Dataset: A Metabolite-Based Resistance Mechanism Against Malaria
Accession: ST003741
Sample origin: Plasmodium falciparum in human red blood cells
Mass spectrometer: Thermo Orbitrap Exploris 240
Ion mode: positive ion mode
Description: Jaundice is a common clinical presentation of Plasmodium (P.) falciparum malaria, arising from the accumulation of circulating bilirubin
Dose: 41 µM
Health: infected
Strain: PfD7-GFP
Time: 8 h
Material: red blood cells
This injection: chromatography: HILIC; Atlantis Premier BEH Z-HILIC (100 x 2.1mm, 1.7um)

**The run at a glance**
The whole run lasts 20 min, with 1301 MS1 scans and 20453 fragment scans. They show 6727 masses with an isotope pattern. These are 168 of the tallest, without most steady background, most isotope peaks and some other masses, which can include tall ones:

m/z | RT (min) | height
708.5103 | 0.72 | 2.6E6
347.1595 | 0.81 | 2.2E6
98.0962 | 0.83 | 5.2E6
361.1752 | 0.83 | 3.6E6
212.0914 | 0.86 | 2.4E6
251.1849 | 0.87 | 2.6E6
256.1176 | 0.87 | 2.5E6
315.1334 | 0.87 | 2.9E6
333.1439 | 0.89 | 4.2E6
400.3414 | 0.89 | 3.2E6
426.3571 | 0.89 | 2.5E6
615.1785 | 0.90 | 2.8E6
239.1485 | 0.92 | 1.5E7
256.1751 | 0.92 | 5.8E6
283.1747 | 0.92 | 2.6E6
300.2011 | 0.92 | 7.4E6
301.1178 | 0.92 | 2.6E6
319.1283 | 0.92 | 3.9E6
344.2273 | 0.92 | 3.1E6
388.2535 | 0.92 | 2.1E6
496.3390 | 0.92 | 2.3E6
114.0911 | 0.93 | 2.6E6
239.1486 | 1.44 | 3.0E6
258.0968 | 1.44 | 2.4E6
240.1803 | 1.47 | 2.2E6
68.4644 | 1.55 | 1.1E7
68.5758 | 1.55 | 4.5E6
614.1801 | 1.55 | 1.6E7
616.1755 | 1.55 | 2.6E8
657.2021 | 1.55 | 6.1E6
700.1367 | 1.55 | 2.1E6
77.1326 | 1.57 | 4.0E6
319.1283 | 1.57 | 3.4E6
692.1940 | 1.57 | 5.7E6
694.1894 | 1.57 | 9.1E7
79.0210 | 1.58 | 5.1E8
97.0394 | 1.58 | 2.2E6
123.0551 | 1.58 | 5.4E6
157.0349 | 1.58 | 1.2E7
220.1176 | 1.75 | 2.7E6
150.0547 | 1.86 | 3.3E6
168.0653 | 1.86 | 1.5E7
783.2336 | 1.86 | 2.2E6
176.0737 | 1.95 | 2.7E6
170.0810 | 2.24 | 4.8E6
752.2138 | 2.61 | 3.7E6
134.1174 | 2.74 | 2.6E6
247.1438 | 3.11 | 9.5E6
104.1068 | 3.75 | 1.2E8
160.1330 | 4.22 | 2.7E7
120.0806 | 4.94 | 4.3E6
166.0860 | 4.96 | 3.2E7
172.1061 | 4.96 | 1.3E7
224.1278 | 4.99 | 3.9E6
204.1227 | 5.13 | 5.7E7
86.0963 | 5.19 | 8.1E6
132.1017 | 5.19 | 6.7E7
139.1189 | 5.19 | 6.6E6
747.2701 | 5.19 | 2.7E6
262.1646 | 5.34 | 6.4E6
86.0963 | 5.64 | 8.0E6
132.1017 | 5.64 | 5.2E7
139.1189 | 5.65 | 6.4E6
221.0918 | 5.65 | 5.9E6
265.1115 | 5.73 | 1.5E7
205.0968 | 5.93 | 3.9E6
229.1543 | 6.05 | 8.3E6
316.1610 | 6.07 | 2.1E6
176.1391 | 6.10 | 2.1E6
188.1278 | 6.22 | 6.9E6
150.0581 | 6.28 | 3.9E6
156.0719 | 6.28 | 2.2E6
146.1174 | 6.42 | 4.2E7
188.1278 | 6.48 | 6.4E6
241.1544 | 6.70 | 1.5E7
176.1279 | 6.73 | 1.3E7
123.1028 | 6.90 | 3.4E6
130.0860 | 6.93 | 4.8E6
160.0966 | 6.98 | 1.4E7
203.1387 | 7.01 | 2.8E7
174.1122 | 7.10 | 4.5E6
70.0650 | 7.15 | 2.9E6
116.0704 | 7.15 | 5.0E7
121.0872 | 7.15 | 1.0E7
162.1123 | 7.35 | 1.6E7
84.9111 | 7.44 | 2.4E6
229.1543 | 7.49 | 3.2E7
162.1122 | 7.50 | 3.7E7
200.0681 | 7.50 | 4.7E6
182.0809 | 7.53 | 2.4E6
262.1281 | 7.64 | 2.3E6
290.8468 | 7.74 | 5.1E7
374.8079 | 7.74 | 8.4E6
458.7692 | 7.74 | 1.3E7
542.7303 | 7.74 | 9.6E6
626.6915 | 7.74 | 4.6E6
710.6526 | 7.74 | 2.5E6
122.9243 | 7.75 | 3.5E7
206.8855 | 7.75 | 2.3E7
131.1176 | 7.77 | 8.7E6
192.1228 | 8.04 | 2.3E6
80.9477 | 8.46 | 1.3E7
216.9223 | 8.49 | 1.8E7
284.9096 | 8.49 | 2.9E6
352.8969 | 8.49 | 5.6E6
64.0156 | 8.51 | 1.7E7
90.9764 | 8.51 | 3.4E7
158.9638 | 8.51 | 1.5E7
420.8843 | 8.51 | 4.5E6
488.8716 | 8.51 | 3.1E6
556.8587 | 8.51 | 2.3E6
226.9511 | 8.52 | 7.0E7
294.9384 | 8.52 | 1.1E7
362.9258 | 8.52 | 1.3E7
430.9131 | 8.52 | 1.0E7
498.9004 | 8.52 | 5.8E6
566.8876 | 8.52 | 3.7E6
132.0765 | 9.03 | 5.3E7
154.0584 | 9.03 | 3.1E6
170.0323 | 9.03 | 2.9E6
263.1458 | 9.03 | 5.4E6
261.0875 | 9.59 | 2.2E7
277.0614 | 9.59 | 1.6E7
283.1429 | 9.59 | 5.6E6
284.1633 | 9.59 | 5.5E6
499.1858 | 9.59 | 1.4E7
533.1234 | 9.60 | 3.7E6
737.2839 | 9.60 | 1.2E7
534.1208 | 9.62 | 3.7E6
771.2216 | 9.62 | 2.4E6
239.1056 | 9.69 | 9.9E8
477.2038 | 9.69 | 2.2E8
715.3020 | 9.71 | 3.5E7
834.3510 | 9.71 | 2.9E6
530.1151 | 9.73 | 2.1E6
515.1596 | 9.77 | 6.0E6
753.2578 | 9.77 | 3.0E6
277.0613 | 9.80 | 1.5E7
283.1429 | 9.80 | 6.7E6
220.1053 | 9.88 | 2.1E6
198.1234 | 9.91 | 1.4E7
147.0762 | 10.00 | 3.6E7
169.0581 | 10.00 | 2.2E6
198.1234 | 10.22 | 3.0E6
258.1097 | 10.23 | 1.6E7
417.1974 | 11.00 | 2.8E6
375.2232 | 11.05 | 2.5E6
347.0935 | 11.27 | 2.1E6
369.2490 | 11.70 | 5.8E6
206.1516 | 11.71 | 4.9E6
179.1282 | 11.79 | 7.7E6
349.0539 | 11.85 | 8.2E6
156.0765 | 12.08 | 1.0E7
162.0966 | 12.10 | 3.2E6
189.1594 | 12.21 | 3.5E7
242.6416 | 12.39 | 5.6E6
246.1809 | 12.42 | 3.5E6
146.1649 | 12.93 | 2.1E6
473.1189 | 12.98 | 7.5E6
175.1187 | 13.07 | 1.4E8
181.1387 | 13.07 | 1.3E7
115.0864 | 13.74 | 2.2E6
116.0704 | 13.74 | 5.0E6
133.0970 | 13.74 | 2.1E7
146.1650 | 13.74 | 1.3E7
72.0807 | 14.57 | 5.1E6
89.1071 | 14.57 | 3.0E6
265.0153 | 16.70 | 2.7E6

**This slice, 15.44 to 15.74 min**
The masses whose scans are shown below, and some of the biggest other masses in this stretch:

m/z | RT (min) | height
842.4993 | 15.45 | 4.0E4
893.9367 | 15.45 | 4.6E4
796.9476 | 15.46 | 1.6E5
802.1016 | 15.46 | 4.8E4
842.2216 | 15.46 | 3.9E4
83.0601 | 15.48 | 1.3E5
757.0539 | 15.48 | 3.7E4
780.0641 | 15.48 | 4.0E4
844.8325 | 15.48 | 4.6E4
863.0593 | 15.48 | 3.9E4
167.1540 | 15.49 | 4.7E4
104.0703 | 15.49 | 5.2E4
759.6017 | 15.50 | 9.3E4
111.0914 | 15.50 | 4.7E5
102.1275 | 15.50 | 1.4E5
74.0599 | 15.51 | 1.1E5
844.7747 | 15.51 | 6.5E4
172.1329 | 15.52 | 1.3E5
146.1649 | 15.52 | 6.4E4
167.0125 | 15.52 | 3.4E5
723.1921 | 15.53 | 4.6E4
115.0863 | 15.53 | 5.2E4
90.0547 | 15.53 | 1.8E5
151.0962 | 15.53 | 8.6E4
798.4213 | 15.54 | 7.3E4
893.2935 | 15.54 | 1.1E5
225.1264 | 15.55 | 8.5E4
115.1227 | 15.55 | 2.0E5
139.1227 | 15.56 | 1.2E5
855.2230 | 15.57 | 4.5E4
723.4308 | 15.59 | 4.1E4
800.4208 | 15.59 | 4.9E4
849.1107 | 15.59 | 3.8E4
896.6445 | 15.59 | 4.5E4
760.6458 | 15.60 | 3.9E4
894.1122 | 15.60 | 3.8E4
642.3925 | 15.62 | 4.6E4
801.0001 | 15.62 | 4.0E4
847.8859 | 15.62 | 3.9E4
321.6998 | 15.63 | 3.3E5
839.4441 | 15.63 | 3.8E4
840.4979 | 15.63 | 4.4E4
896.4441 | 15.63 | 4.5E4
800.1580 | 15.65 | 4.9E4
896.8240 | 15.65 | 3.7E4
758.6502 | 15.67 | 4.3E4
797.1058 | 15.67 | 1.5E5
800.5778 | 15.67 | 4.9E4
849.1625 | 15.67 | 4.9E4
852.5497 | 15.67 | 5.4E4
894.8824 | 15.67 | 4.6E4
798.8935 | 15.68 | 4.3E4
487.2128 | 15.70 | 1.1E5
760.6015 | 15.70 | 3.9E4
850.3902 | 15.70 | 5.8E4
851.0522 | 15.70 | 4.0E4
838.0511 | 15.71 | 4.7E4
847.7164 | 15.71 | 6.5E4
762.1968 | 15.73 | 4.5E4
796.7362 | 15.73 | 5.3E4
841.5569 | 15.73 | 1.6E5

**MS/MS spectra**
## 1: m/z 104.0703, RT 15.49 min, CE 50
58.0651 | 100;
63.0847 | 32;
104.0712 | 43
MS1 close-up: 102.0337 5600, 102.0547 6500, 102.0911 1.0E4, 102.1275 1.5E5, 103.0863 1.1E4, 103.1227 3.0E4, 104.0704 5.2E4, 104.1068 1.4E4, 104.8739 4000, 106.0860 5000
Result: Ion formula C4H10NO2+; adduct and structure open. A better scan would help confirm this. Estimated probability 0.98.
Structure candidates for C4H9NO2 [M+H]+, most likely first: Dimethylglycine, CN(C)CC(=O)O (0.23); N-Ethylglycine, CCNCC(=O)O (0.05); Methyl L-alaninate, COC(=O)C(C)N (0.04); not listed (0.68)
Peaks: m/z 104.0712 C4H10NO2+ (precursor); m/z 58.0651 C3H8N+ (loss of CH2O2)

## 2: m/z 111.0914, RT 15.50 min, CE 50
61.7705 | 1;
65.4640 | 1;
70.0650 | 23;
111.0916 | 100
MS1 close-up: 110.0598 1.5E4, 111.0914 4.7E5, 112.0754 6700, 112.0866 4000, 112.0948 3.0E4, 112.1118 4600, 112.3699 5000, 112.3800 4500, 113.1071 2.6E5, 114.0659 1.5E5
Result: Ion formula C6H11N2+; adduct and structure open. A better scan would help confirm this. Estimated probability 0.98.
Peaks: m/z 111.0916 C6H11N2+ (precursor); m/z 70.0650 C4H8N+ (loss of C2H3N)

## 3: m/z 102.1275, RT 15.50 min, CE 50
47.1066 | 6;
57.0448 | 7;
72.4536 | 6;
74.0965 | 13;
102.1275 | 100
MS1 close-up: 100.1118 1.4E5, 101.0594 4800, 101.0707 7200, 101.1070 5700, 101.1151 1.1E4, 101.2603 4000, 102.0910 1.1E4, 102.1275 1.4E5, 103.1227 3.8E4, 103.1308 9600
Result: Ion formula C6H16N+; adduct and structure open. A better scan would help confirm this.

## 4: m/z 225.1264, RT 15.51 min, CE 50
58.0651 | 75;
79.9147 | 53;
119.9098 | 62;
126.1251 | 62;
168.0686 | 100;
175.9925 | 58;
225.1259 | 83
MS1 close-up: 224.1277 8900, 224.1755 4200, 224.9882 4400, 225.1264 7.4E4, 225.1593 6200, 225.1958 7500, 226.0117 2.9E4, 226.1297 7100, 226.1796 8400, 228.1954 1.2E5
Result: Ion formula C8H21N2O3S+; adduct and structure open. A better scan would help confirm this.

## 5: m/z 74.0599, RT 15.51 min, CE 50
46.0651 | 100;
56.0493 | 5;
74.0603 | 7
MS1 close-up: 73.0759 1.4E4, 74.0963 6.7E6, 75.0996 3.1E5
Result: Tentatively Dimethylformamide, CN(C)C=O (C3H7NO, [M+H]+). Estimated probability 0.53. The spectrum may be mixed.
Structure candidates for C3H7NO [M+H]+, most likely first: Dimethylformamide, CN(C)C=O (0.53); N-Methylacetamide, CNC(C)=O (0.13); Aminoacetone, CC(=O)CN (0.04); Propanamide, CCC(N)=O (0.03); not listed (0.27)
Peaks: m/z 74.0603 C3H8NO+ (precursor); m/z 56.0493 C3H6N+ (loss of H2O); m/z 46.0651 C2H8N+ (loss of CO)

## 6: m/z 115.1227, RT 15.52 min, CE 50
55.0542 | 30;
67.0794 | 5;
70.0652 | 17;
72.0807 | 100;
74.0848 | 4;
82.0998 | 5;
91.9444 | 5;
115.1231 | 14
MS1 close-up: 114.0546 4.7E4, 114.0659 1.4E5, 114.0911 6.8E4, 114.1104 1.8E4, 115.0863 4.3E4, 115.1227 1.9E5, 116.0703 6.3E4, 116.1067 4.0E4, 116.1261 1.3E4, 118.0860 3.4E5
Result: Likely formula C6H14N2 ([M+H]+, ion C6H15N2+). Estimated probability 0.73.
Structure candidates for C6H14N2 [M+H]+, most likely first: 2,4,5-trimethylimidazolidine, CC1NC(C)C(C)N1 (0.05); 2-methyl-1,3-diazepane, CC1NCCCCN1 (0.04); N'-ethenylbutane-1,4-diamine, C=CNCCCCN (0.04); 2-(aziridin-1-yl)-2-methylpropan-1-amine, CC(C)(CN)N1CC1 (0.03); not listed (0.84)
Peaks: m/z 115.1231 C6H15N2+ (precursor); m/z 72.0807 C4H10N+ (loss of C2H5N); m/z 70.0652 C4H8N+ (loss of C2H7N); m/z 55.0542 C4H7+ (loss of C2H8N2)

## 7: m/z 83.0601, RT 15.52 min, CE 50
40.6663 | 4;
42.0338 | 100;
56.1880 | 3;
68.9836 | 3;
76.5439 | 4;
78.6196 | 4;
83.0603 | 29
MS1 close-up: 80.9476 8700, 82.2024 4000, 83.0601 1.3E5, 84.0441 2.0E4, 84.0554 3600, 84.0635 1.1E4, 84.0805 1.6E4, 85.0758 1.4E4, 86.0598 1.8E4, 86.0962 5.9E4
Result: Ion formula C4H7N2+; adduct and structure open. A better scan would help confirm this. Estimated probability 0.98.
Peaks: m/z 83.0603 C4H7N2+ (precursor); m/z 42.0338 C2H4N+ (loss of C2H3N)

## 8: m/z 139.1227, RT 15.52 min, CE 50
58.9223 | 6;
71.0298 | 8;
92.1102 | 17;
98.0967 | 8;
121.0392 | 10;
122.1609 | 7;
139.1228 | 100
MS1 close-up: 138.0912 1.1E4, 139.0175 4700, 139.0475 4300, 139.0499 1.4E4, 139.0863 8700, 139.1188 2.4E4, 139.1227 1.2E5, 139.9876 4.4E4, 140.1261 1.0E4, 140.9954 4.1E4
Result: Best ion formula, uncertain: C8H15N2+.

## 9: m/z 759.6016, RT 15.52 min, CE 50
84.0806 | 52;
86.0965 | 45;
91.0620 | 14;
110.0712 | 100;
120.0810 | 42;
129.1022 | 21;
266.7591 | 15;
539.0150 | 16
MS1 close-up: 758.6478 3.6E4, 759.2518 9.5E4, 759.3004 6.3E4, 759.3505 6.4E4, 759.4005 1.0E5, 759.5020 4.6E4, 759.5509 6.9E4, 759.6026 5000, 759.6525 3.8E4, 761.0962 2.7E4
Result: Not annotated. The spectrum may be mixed.

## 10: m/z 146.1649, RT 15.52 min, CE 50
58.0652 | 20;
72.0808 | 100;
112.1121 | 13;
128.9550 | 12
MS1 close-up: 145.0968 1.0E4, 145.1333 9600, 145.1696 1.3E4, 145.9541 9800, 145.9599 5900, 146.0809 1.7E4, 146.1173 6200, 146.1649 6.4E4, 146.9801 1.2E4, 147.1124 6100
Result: [M+H]+ of C7H19N3; probably spermidine, NCCCCNCCCN or a near isomer. Estimated probability 0.83.
Structure candidates for C7H19N3 [M+H]+, most likely first: spermidine, NCCCCNCCCN (0.45); not listed (0.55)
Peaks: m/z 72.0808 C4H10N+ (loss of C3H10N2); m/z 58.0652 C3H8N+ (loss of C4H12N2)

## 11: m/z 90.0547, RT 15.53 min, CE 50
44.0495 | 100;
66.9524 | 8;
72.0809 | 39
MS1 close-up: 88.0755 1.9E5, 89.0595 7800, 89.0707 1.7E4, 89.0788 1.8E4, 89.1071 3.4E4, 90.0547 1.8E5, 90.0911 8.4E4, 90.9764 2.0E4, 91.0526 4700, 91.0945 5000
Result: Likely formula C3H7NO2 ([M+H]+, ion C3H8NO2+). Estimated probability 0.76.
Structure candidates for C3H7NO2 [M+H]+, most likely first: Sarcosine, CNCC(=O)O (0.14); not listed (0.86)
Peaks: m/z 44.0495 C2H6N+ (loss of CH2O2)

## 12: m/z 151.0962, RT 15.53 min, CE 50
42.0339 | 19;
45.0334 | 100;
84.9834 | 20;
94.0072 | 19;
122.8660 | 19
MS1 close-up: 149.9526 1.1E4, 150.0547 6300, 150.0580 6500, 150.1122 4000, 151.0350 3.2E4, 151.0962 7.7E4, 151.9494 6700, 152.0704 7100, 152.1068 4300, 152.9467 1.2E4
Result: Likely formula C6H14O4 ([M+H]+, ion C6H15O4+). Estimated probability 0.77.
Structure candidates for C6H14O4 [M+H]+, most likely first: Triethylene glycol, OCCOCCOCCO (0.35); 2,4-dimethoxybutane-1,3-diol, COCC(O)C(CO)OC (0.03); not listed (0.62)
Peaks: m/z 45.0334 C2H5O+

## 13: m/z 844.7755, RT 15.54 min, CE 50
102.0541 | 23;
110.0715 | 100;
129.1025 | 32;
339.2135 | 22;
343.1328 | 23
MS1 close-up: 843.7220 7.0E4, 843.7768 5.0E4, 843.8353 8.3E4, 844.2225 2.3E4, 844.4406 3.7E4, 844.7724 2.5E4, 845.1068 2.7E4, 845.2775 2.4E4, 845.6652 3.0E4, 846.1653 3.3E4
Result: Unassigned. The spectrum may be mixed.

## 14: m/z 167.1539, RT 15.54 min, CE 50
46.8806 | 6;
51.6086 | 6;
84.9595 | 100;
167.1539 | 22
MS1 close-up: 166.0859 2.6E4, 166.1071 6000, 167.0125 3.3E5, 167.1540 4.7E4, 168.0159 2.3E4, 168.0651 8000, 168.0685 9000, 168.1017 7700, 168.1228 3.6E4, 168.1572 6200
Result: Likely inorganic or metal-containing ion. A better scan would help confirm this. Estimated probability 0.78. The spectrum may be mixed.

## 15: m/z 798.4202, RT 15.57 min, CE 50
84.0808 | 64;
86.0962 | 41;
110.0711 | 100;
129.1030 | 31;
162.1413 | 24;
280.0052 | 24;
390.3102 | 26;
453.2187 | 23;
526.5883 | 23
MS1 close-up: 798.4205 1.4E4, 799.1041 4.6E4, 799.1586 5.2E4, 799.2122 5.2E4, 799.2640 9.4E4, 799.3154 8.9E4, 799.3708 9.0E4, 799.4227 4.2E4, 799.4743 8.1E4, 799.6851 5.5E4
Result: Unassigned. The spectrum may be mixed.

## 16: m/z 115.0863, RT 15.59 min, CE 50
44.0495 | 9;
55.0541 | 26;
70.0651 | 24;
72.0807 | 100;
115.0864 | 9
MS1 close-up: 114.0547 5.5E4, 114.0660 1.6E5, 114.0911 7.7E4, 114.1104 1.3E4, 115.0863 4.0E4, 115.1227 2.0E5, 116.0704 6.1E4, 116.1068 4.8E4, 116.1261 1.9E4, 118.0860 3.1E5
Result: Likely formula C5H10N2O ([M+H]+, ion C5H11N2O+). Estimated probability 0.90. The spectrum may be mixed.
Peaks: m/z 115.0864 C5H11N2O+ (precursor); m/z 72.0807 C4H10N+ (loss of HNCO); m/z 70.0651 C4H8N+ (loss of CH3NO); m/z 55.0541 C4H7+ (loss of CH4N2O); m/z 44.0495 C2H6N+ (loss of C3H5NO)

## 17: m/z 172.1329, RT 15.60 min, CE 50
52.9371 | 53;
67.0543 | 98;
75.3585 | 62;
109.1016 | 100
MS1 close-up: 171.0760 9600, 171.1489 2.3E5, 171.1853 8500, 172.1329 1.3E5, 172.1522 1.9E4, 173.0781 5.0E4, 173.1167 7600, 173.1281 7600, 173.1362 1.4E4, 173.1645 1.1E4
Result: Ion formula C9H18NO2+; adduct and structure open. Estimated probability 0.99.
Peaks: m/z 109.1016 C8H13+ (loss of CH5NO2); m/z 67.0543 C5H7+

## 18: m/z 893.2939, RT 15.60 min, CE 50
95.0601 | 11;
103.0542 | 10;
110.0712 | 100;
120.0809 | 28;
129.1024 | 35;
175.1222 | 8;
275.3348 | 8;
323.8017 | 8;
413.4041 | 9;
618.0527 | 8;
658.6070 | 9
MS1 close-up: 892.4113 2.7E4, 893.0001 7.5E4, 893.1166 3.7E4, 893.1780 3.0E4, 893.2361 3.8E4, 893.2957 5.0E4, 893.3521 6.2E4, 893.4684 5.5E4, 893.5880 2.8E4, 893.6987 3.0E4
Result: Unassigned. The spectrum may be mixed.

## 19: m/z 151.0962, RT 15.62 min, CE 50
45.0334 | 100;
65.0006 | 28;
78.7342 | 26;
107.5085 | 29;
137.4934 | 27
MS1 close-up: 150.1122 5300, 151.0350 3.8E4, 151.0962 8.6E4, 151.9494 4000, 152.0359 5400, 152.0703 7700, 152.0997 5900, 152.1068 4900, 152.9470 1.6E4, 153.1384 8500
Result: Ion formula C6H15O4+; adduct and structure open. A better scan would help confirm this. Much of the strong signal is not assigned to this ion.

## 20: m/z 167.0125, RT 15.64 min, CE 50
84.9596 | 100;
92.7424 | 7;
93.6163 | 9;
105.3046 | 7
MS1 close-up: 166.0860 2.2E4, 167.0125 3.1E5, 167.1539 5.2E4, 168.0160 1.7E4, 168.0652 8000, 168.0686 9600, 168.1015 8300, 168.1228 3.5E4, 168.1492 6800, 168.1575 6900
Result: Likely inorganic or metal-containing ion. A better scan would help confirm this. Estimated probability 0.78.

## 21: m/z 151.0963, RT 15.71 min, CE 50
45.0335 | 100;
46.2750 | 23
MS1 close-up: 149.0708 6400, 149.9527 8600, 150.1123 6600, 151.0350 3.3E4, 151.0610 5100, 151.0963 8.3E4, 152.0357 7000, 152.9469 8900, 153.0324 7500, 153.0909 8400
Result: Likely formula C6H14O4 ([M+H]+, ion C6H15O4+). A better scan would help confirm this. Estimated probability 0.79.
Structure candidates for C6H14O4 [M+H]+, most likely first: Triethylene glycol, OCCOCCOCCO (0.39); 1-[1-(1-hydroxyethoxy)ethoxy]ethanol, CC(O)OC(C)OC(C)O (0.03); not listed (0.58)
Peaks: m/z 45.0335 C2H5O+

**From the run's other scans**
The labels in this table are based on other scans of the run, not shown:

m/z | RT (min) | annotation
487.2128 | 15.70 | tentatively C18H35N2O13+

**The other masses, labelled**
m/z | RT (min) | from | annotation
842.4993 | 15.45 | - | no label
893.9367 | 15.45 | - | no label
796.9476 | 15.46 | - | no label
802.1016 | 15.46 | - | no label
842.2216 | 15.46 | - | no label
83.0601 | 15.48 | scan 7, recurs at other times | probably C4H7N2+ (perhaps background, or a peak's tail)
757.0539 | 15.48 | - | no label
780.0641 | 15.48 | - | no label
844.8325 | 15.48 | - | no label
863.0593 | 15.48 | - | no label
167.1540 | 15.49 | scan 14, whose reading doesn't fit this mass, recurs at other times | no label (perhaps background, or a peak's tail)
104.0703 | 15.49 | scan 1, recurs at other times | probably C4H10NO2+ (perhaps background, or a peak's tail)
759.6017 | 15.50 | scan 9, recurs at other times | no label (perhaps background, or a peak's tail)
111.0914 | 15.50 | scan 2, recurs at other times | probably C6H11N2+ (perhaps background, or a peak's tail)
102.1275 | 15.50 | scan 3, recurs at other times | probably C6H16N+ (perhaps background, or a peak's tail)
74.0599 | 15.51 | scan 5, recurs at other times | tentatively Dimethylformamide, C3H7NO [M+H]+ (the spectrum may be mixed), usually a lab contaminant (perhaps background, or a peak's tail)
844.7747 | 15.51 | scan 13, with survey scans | probably an isotope peak of 843.7787
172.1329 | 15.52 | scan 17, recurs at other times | C9H18NO2+ (perhaps background, or a peak's tail)
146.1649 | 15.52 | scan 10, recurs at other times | likely spermidine or an isomer, C7H19N3 [M+H]+ (perhaps background, or a peak's tail)
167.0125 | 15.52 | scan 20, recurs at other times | probably an inorganic or metal-containing ion (perhaps background, or a peak's tail)
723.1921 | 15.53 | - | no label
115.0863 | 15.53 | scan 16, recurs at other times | probably C5H10N2O [M+H]+ (the spectrum may be mixed) (perhaps background, or a peak's tail)
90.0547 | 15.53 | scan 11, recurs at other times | probably C3H7NO2 [M+H]+ (perhaps background, or a peak's tail)
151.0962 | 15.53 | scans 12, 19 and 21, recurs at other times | probably C6H14O4 [M+H]+ (perhaps background, or a peak's tail)
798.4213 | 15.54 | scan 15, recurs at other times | no label (perhaps background, or a peak's tail)
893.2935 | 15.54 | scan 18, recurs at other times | no label (perhaps background, or a peak's tail)
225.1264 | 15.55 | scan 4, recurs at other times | probably C8H21N2O3S+ (perhaps background, or a peak's tail)
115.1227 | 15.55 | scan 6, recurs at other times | probably C6H14N2 [M+H]+ (perhaps background, or a peak's tail)
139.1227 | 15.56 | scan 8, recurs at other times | tentatively C8H15N2+ (perhaps background, or a peak's tail)
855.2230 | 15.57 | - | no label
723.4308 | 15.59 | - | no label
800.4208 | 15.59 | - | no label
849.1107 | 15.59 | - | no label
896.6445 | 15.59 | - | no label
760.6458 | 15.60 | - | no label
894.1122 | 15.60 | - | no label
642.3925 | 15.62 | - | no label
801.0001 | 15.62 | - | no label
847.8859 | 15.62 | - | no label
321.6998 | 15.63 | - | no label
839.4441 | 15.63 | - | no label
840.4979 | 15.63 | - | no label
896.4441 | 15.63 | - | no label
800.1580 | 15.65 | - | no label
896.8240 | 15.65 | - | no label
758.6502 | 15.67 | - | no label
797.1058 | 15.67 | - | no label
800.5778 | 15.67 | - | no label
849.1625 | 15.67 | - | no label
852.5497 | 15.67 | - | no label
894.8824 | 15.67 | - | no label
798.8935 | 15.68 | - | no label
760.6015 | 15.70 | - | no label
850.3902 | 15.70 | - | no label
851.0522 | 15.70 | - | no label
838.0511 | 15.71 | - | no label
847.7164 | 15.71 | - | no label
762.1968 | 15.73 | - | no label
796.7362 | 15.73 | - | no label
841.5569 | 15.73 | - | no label